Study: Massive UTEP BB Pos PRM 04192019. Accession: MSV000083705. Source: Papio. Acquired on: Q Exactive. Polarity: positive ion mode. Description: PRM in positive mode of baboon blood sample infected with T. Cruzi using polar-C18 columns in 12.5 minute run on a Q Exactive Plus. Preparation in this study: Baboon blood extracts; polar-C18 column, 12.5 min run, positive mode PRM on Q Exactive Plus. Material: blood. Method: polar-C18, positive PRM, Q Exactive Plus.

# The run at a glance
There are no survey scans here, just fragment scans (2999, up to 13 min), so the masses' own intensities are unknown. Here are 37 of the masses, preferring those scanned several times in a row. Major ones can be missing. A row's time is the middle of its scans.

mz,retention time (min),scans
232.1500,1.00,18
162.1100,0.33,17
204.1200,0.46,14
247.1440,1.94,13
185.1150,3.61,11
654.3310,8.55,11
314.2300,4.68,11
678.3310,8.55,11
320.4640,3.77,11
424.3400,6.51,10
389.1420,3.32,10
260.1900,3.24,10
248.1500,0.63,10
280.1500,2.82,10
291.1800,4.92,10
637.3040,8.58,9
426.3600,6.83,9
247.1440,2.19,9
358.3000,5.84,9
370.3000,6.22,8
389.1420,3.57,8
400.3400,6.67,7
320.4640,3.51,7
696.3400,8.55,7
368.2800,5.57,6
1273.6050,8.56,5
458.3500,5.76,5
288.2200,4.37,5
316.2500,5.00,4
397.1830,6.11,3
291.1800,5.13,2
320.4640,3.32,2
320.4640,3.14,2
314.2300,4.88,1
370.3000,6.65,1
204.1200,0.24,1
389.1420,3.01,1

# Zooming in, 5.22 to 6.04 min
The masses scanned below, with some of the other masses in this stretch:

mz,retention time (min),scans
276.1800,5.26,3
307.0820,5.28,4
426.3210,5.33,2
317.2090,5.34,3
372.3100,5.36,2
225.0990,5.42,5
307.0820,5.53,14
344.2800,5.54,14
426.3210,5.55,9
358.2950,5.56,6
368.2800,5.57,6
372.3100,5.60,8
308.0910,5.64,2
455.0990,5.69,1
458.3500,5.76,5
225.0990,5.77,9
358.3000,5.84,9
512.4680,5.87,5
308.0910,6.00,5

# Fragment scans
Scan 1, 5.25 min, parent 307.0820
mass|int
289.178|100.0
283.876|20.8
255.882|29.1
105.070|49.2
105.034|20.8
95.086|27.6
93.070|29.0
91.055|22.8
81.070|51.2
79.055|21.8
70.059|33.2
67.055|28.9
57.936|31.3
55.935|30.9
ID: Best ion formula, uncertain: C16H11N4O3+. The call may need more than this one scan.

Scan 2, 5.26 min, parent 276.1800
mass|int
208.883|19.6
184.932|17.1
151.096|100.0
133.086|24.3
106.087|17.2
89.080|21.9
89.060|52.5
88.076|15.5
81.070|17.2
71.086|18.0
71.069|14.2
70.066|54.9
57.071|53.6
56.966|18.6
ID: Best ion formula, uncertain: C13H26NO5+. A better scan would help confirm this.
Peak assignments: 57.071 = C4H9+; 71.086 = C5H11+; 81.070 = C6H9+ (C7H17NO5 lost); 89.060 = C4H9O2+ (C9H17NO3 lost); 133.086 = C6H13O3+ (C7H13NO2 lost); 151.096 = C6H15O4+ (C7H11NO lost)

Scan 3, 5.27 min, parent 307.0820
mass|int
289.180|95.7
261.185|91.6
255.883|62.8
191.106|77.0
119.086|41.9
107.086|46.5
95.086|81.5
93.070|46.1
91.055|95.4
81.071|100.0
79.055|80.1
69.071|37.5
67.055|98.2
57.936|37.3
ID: Best ion formula, uncertain: C15H15O7+. The call may need more than this one scan.
Peak assignments: 67.055 = C5H7+; 69.071 = C5H9+; 79.055 = C6H7+; 81.071 = C6H9+; 91.055 = C7H7+; 93.070 = C7H9+; 95.086 = C7H11+; 107.086 = C8H11+ (C7H4O7 lost); 119.086 = C9H11+ (C6H4O7 lost); 191.106 = C12H15O2+ (C3O5 lost)

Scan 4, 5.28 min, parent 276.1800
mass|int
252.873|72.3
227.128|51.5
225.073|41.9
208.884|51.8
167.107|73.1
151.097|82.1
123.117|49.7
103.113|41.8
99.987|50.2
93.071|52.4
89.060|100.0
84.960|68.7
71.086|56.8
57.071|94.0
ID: Best ion formula, uncertain: C13H26NO5+. A better scan would help confirm this.
Peak assignments: 57.071 = C4H9+; 71.086 = C5H11+; 89.060 = C4H9O2+ (C9H17NO3 lost); 93.071 = C7H9+; 103.113 = C6H15O+ (C7H11NO4 lost); 123.117 = C9H15+ (C4H11NO5 lost); 151.097 = C6H15O4+ (C7H11NO lost); 167.107 = C10H15O2+; 227.128 = C12H19O4+

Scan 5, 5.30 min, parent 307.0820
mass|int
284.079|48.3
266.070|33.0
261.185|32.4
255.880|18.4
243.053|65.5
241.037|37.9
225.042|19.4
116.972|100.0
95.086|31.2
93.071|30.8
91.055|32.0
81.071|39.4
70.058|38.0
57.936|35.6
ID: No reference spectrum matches. No confident formula. By mass alone: 95.086 C7H11+, 93.071 C7H9+, 91.055 C7H7+, 81.071 C6H9+. Often a marker: 91.055 (benzyl or tropylium); isomers are possible.

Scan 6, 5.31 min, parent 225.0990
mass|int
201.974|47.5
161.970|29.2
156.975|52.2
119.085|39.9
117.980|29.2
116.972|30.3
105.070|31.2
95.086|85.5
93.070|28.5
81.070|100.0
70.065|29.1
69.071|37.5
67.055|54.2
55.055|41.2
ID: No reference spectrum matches. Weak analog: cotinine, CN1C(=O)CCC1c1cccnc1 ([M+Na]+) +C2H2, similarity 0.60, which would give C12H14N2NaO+. No confident formula. By mass alone: 105.070 C8H9+, 95.086 C7H11+, 93.070 C7H9+, 81.070 C6H9+, 70.065 C4H8N+, 69.071 C5H9+, 67.055 C5H7+, 55.055 C4H7+. Often a marker: 70.065 (proline immonium); isomers are possible.

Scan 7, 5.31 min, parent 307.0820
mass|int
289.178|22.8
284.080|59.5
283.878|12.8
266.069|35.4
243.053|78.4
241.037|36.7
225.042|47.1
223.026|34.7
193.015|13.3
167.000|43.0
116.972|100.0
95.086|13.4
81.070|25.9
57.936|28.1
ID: Best ion formula, uncertain: C16H11N4O3+. The call may need more than this one scan.

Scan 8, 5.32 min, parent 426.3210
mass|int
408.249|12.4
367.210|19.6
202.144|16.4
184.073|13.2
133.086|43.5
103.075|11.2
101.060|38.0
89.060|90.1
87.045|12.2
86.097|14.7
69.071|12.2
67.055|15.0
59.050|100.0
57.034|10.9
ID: Best ion formula, uncertain: C24H44NO5+.
Peak assignments: 57.034 = C3H5O+; 59.050 = C3H7O+; 67.055 = C5H7+; 69.071 = C5H9+; 86.097 = C5H12N+; 87.045 = C4H7O2+; 101.060 = C5H9O2+; 103.075 = C5H11O2+; 202.144 = C10H20NO3+

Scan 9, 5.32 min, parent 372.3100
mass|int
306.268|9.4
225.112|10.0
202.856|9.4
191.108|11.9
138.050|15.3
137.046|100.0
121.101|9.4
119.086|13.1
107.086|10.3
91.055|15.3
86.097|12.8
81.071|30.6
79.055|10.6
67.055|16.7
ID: Best ion formula, uncertain: C21H42NO4+. A better scan would help confirm this.

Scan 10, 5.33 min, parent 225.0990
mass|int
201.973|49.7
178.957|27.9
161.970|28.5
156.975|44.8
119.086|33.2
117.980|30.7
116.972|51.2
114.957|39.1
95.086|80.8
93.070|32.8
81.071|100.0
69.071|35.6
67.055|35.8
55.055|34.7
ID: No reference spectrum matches. No confident formula. By mass alone: 119.086 C9H11+, 95.086 C7H11+, 93.070 C7H9+, 81.071 C6H9+, 69.071 C5H9+, 67.055 C5H7+, 55.055 C4H7+.

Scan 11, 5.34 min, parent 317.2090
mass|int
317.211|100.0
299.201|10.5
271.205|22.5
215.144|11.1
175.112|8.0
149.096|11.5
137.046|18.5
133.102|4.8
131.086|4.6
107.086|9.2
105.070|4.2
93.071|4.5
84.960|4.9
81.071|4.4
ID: Best ion formula, uncertain: C20H29O3+. Class: Prenol lipids.
Ranked candidates: CC(C)C1(O)C=C2C(=O)CC3C(C)(C(=O)O)CCCC3(C)C2CC1 as [M+H-H2O]+: 18%; C=CC1(C)C=C2C(=O)CC3C(C)(C(=O)O)CCCC3(C)C2CC1 as [M+H]+: 6%; something else: 76%
Peak assignments: 81.071 = C6H9+; 93.071 = C7H9+; 105.070 = C8H9+; 107.086 = C8H11+; 131.086 = C10H11+ (C10H18O3 lost); 133.102 = C10H13+ (C10H16O3 lost); 149.096 = C10H13O+ (C10H16O2 lost); 175.112 = C12H15O+ (C8H14O2 lost); 215.144 = C15H19O+ (C5H10O2 lost); 271.205 = C19H27O+ (CH2O2 lost); 299.201 = C20H27O2+ (H2O lost); 317.211 = C20H29O3+ precursor

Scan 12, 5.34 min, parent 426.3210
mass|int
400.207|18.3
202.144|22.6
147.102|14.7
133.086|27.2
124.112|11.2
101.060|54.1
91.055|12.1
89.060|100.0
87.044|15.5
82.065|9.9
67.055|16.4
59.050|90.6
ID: Best ion formula, uncertain: C24H44NO5+.
Peak assignments: 59.050 = C3H7O+; 67.055 = C5H7+; 82.065 = C5H8N+; 87.044 = C4H7O2+; 91.055 = C7H7+; 101.060 = C5H9O2+; 124.112 = C8H14N+; 147.102 = C7H15O3+; 202.144 = C10H20NO3+

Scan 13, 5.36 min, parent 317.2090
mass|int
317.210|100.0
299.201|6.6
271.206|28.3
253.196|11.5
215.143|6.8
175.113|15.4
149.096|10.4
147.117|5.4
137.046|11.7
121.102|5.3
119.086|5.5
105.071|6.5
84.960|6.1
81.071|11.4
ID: Likely formula C20H28O3 ([M+H]+, ion C20H29O3+). Class: Prenol lipids.
Ranked candidates: CC(C)C1(O)C=C2C(=O)CC3C(C)(C(=O)O)CCCC3(C)C2CC1 as [M+H-H2O]+: 12%; C=CC1(C)C=C2C(=O)CC3C(C)(C(=O)O)CCCC3(C)C2CC1 as [M+H]+: 8%; something else: 80%
Peak assignments: 81.071 = C6H9+; 105.071 = C8H9+; 119.086 = C9H11+ (C11H18O3 lost); 121.102 = C9H13+ (C11H16O3 lost); 147.117 = C11H15+ (C9H14O3 lost); 149.096 = C10H13O+ (C10H16O2 lost); 175.113 = C12H15O+ (C8H14O2 lost); 215.143 = C15H19O+ (C5H10O2 lost); 253.196 = C19H25+ (CH2O2 + H2O lost); 271.206 = C19H27O+ (CH2O2 lost); 299.201 = C20H27O2+ (H2O lost); 317.210 = C20H29O3+ precursor

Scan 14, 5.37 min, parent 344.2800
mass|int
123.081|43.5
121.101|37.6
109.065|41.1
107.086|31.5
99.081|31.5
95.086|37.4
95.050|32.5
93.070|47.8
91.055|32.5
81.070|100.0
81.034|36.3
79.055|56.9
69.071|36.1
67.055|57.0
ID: Best ion formula, uncertain: C19H38NO4+.
Peak assignments: 67.055 = C5H7+; 69.071 = C5H9+; 79.055 = C6H7+; 81.034 = C5H5O+; 81.070 = C6H9+; 91.055 = C7H7+; 93.070 = C7H9+; 95.050 = C6H7O+; 95.086 = C7H11+; 99.081 = C6H11O+; 107.086 = C8H11+; 109.065 = C7H9O+; 121.101 = C9H13+; 123.081 = C8H11O+

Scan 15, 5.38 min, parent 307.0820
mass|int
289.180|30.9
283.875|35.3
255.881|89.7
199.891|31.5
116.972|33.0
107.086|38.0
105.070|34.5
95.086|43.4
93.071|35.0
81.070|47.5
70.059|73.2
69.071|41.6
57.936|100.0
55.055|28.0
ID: Best ion formula, uncertain: C16H11N4O3+. The call may need more than this one scan.

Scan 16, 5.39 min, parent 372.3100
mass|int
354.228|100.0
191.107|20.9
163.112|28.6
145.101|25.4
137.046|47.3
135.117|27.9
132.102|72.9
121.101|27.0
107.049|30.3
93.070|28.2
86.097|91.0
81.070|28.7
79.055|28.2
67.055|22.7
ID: Best ion formula, uncertain: C21H42NO4+. A better scan would help confirm this.
Peak assignments: 67.055 = C5H7+; 79.055 = C6H7+; 81.070 = C6H9+; 86.097 = C5H12N+; 93.070 = C7H9+; 107.049 = C7H7O+; 121.101 = C9H13+; 132.102 = C6H14NO2+; 135.117 = C10H15+; 145.101 = C11H13+; 163.112 = C11H15O+; 191.107 = C12H15O2+

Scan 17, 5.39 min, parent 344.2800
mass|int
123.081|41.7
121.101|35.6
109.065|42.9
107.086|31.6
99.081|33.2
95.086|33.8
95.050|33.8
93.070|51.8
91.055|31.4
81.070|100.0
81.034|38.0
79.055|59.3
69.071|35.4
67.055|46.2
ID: Best ion formula, uncertain: C19H38NO4+.
Peak assignments: 67.055 = C5H7+; 69.071 = C5H9+; 79.055 = C6H7+; 81.034 = C5H5O+; 81.070 = C6H9+; 91.055 = C7H7+; 93.070 = C7H9+; 95.050 = C6H7O+; 95.086 = C7H11+; 99.081 = C6H11O+; 107.086 = C8H11+; 109.065 = C7H9O+; 121.101 = C9H13+; 123.081 = C8H11O+

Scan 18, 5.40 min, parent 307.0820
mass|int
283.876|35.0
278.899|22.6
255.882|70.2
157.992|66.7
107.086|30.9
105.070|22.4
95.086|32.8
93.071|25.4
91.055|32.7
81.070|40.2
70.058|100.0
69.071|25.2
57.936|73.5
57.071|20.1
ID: Best ion formula, uncertain: C16H11N4O3+. The call may need more than this one scan.

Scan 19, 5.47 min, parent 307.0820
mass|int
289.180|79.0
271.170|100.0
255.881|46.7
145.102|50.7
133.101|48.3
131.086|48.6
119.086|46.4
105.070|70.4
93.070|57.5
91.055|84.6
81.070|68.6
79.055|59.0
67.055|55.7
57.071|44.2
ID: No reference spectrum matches. No confident formula. By mass alone: 145.102 C11H13+, 133.101 C10H13+, 119.086 C9H11+, 105.070 C8H9+, 93.070 C7H9+, 91.055 C7H7+, 81.070 C6H9+, 79.055 C6H7+, 67.055 C5H7+, 57.071 C4H9+. Often a marker: 91.055 (benzyl or tropylium); isomers are possible.

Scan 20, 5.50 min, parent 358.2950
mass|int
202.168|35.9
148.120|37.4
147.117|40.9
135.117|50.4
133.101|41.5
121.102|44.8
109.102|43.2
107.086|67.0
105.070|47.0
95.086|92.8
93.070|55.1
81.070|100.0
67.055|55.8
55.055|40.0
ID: Best ion formula, uncertain: C20H40NO4+. A better scan would help confirm this.
Peak assignments: 55.055 = C4H7+; 67.055 = C5H7+; 81.070 = C6H9+; 93.070 = C7H9+; 95.086 = C7H11+; 105.070 = C8H9+; 107.086 = C8H11+; 109.102 = C8H13+; 121.102 = C9H13+; 133.101 = C10H13+; 135.117 = C10H15+; 147.117 = C11H15+

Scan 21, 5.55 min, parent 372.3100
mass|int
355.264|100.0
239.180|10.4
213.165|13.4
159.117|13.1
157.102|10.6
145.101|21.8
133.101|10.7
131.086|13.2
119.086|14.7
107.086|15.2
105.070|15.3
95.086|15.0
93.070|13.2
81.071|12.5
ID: Best ion formula, uncertain: C21H42NO4+. A better scan would help confirm this.
Peak assignments: 81.071 = C6H9+; 93.070 = C7H9+; 95.086 = C7H11+; 105.070 = C8H9+; 107.086 = C8H11+; 119.086 = C9H11+; 131.086 = C10H11+; 133.101 = C10H13+; 145.101 = C11H13+; 157.102 = C12H13+; 159.117 = C12H15+

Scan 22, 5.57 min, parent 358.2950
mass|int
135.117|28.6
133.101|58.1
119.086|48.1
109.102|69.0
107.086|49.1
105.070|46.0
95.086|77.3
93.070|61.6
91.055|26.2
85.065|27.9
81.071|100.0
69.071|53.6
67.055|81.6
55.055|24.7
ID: Best ion formula, uncertain: C20H40NO4+. A better scan would help confirm this.
Peak assignments: 55.055 = C4H7+; 67.055 = C5H7+; 69.071 = C5H9+; 81.071 = C6H9+; 85.065 = C5H9O+; 91.055 = C7H7+; 93.070 = C7H9+; 95.086 = C7H11+; 105.070 = C8H9+; 107.086 = C8H11+; 109.102 = C8H13+; 119.086 = C9H11+; 133.101 = C10H13+; 135.117 = C10H15+

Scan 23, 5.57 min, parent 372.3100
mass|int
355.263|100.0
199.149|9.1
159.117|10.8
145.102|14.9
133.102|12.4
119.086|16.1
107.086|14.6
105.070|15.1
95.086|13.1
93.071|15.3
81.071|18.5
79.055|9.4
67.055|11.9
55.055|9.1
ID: Best ion formula, uncertain: C21H42NO4+. A better scan would help confirm this.
Peak assignments: 55.055 = C4H7+; 67.055 = C5H7+; 79.055 = C6H7+; 81.071 = C6H9+; 93.071 = C7H9+; 95.086 = C7H11+; 105.070 = C8H9+; 107.086 = C8H11+; 119.086 = C9H11+; 133.102 = C10H13+; 145.102 = C11H13+; 159.117 = C12H15+; 199.149 = C15H19+

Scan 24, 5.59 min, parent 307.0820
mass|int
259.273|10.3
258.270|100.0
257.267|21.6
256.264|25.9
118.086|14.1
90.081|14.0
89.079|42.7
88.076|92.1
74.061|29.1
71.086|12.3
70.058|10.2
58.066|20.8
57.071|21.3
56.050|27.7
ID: Best ion formula, uncertain: C15H15O7+. The call may need more than this one scan.

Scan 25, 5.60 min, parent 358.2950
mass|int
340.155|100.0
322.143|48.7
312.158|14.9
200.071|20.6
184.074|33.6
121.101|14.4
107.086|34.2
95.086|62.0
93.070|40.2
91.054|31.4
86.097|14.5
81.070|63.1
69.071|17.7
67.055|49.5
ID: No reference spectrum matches. No confident formula. By mass alone: 121.101 C9H13+, 107.086 C8H11+, 95.086 C7H11+, 93.070 C7H9+, 91.054 C7H7+, 86.097 C5H12N+, 81.070 C6H9+, 69.071 C5H9+, 67.055 C5H7+. Often a marker: 91.054 (benzyl or tropylium); isomers are possible.

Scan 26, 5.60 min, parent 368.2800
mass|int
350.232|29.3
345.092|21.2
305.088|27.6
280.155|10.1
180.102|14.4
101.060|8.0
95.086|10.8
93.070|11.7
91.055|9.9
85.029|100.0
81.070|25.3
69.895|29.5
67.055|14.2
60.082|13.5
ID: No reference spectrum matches. Tentative formulas, best first: C21H38NO4+, score 0.14. By mass alone: 95.086 C7H11+, 93.070 C7H9+, 91.055 C7H7+, 85.029 C4H5O2+, 81.070 C6H9+, 67.055 C5H7+, 60.082 C3H10N+. Often a marker: 85.029 (the acylcarnitine marker); isomers are possible.

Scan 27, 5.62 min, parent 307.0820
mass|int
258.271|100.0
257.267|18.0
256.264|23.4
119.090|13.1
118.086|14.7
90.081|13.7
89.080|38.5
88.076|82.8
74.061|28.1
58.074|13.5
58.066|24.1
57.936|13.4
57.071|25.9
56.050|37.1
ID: Best ion formula, uncertain: C16H11N4O3+. The call may need more than this one scan.

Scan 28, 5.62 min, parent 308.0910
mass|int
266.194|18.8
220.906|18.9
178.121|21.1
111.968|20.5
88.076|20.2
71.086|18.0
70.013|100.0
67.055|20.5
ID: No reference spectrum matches. No confident formula. By mass alone: 88.076 C4H10NO+, 71.086 C5H11+, 67.055 C5H7+.

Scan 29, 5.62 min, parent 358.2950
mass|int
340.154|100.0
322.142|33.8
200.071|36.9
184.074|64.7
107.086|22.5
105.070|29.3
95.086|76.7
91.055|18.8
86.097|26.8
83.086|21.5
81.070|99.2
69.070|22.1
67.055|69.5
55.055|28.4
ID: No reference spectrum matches. No confident formula. By mass alone: 107.086 C8H11+, 105.070 C8H9+, 95.086 C7H11+, 91.055 C7H7+, 86.097 C5H12N+, 83.086 C6H11+, 81.070 C6H9+, 69.070 C5H9+, 67.055 C5H7+, 55.055 C4H7+. Often a marker: 91.055 (benzyl or tropylium); isomers are possible.

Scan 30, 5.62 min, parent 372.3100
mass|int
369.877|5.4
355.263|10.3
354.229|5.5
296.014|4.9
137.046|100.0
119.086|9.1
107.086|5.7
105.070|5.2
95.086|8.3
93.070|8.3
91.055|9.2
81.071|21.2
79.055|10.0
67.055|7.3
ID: Composition C21H42NO4+; not identified further. A better scan would help confirm this.

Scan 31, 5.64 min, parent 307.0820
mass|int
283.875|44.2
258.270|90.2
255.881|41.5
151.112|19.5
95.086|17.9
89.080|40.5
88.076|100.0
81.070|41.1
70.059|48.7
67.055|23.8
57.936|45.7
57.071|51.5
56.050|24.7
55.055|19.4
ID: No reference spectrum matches. No confident formula. By mass alone: 95.086 C7H11+, 88.076 C4H10NO+, 81.070 C6H9+, 67.055 C5H7+, 57.071 C4H9+, 56.050 C3H6N+, 55.055 C4H7+.

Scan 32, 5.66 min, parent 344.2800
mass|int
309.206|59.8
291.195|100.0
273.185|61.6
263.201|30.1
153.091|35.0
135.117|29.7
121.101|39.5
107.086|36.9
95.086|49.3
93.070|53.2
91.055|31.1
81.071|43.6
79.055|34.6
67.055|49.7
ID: Composition C19H38NO4+; not identified further. A better scan would help confirm this.
Peak assignments: 67.055 = C5H7+; 79.055 = C6H7+; 81.071 = C6H9+; 91.055 = C7H7+; 93.070 = C7H9+; 95.086 = C7H11+; 107.086 = C8H11+; 121.101 = C9H13+; 135.117 = C10H15+; 153.091 = C9H13O2+; 263.201 = C17H27O2+

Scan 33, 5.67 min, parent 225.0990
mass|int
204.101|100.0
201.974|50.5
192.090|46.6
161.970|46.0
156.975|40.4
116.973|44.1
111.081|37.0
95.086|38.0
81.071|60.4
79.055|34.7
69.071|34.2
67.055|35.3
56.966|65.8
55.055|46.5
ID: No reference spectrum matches. No confident formula. By mass alone: 95.086 C7H11+, 81.071 C6H9+, 79.055 C6H7+, 69.071 C5H9+, 67.055 C5H7+, 55.055 C4H7+.

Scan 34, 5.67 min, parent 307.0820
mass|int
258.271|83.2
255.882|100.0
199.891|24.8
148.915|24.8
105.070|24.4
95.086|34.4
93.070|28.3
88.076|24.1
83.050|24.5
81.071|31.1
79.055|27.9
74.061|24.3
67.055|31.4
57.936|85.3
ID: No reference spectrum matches. No confident formula. By mass alone: 105.070 C8H9+, 95.086 C7H11+, 93.070 C7H9+, 88.076 C4H10NO+, 81.071 C6H9+, 79.055 C6H7+, 74.061 C3H8NO+, 67.055 C5H7+.

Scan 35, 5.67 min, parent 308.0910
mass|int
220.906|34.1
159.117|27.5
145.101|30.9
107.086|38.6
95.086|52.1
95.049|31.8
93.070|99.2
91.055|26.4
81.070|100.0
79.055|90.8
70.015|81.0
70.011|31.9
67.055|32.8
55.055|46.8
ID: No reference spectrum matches. No confident formula. By mass alone: 107.086 C8H11+, 95.086 C7H11+, 93.070 C7H9+, 91.055 C7H7+, 81.070 C6H9+, 79.055 C6H7+, 67.055 C5H7+, 55.055 C4H7+. Often a marker: 91.055 (benzyl or tropylium); isomers are possible.

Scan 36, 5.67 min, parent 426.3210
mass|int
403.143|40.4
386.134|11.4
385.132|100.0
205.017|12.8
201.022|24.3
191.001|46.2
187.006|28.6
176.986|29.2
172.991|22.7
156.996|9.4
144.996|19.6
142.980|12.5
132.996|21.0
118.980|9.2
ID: Composition C24H44NO5+; not identified further. A better scan would help confirm this. Much of the strong signal is not assigned to this ion.

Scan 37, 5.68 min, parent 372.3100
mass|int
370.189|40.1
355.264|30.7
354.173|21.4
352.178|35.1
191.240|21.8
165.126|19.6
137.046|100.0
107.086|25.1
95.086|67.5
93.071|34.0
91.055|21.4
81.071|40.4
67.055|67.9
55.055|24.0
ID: Composition C21H42NO4+; not identified further.

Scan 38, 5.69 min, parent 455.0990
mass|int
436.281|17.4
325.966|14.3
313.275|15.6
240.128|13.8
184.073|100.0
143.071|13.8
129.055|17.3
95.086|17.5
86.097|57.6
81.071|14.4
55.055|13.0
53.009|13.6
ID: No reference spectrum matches. No confident formula. By mass alone: 95.086 C7H11+, 86.097 C5H12N+, 81.071 C6H9+, 55.055 C4H7+.

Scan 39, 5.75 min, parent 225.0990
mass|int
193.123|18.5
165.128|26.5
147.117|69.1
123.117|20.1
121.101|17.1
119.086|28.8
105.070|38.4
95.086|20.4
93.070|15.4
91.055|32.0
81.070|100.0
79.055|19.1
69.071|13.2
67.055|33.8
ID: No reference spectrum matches. No confident formula. By mass alone: 121.101 C9H13+, 119.086 C9H11+, 105.070 C8H9+, 95.086 C7H11+, 93.070 C7H9+, 91.055 C7H7+, 81.070 C6H9+, 79.055 C6H7+, 69.071 C5H9+, 67.055 C5H7+. Often a marker: 91.055 (benzyl or tropylium); isomers are possible.

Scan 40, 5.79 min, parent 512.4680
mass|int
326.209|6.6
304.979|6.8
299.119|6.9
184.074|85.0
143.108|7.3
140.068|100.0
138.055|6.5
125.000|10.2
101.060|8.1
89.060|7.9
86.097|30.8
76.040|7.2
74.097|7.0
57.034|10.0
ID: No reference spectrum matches. No confident formula. By mass alone: 89.060 C4H9O2+, 86.097 C5H12N+, 76.040 C2H6NO2+, 74.097 C4H12N+, 57.034 C3H5O+.

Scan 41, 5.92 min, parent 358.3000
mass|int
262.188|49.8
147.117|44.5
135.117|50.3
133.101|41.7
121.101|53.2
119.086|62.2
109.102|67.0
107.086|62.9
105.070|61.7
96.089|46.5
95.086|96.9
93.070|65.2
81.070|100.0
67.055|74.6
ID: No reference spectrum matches. No confident formula. By mass alone: 133.101 C10H13+, 121.101 C9H13+, 119.086 C9H11+, 109.102 C8H13+, 107.086 C8H11+, 105.070 C8H9+, 95.086 C7H11+, 93.070 C7H9+, 81.070 C6H9+, 67.055 C5H7+.

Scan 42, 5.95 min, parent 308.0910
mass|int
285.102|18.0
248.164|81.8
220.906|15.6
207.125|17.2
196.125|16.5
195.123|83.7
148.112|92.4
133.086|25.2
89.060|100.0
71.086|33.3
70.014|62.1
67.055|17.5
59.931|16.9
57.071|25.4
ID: Best ion formula, uncertain: C16H15NNaO4+. Another ion of the same compound would help confirm this.

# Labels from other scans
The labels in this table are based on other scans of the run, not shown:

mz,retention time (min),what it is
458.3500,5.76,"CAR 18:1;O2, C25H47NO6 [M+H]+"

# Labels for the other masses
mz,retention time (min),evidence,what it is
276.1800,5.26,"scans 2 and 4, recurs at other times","tentatively C13H26NO5+ (perhaps background, or a peak's tail)"
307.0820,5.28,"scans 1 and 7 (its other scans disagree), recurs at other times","tentatively C16H11N4O3+ (perhaps background, or a peak's tail)"
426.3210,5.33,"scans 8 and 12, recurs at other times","tentatively C24H44NO5+ (perhaps background, or a peak's tail)"
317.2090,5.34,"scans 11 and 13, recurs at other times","probably C20H28O3 [M+H]+ (perhaps background, or a peak's tail)"
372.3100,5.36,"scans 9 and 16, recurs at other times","tentatively C21H42NO4+ (perhaps background, or a peak's tail)"
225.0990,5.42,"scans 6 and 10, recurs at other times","unlabelled (perhaps background, or a peak's tail)"
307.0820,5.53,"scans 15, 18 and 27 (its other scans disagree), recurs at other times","tentatively C16H11N4O3+ (perhaps background, or a peak's tail)"
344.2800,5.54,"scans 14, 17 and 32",tentatively C19H38NO4+
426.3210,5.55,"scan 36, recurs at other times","probably C24H44NO5+ (the spectrum may be mixed) (perhaps background, or a peak's tail)"
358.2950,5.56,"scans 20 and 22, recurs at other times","tentatively C20H40NO4+ (perhaps background, or a peak's tail)"
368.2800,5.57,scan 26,unlabelled
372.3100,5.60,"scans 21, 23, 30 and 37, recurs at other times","tentatively C21H42NO4+ (perhaps background, or a peak's tail)"
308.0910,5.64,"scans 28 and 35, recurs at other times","unlabelled (perhaps background, or a peak's tail)"
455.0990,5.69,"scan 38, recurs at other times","unlabelled (perhaps background, or a peak's tail)"
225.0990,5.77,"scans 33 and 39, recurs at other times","unlabelled (perhaps background, or a peak's tail)"
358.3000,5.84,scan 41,unlabelled
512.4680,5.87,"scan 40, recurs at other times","unlabelled (perhaps background, or a peak's tail)"
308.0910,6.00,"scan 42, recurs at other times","tentatively C16H15NNaO4+ (perhaps background, or a peak's tail)"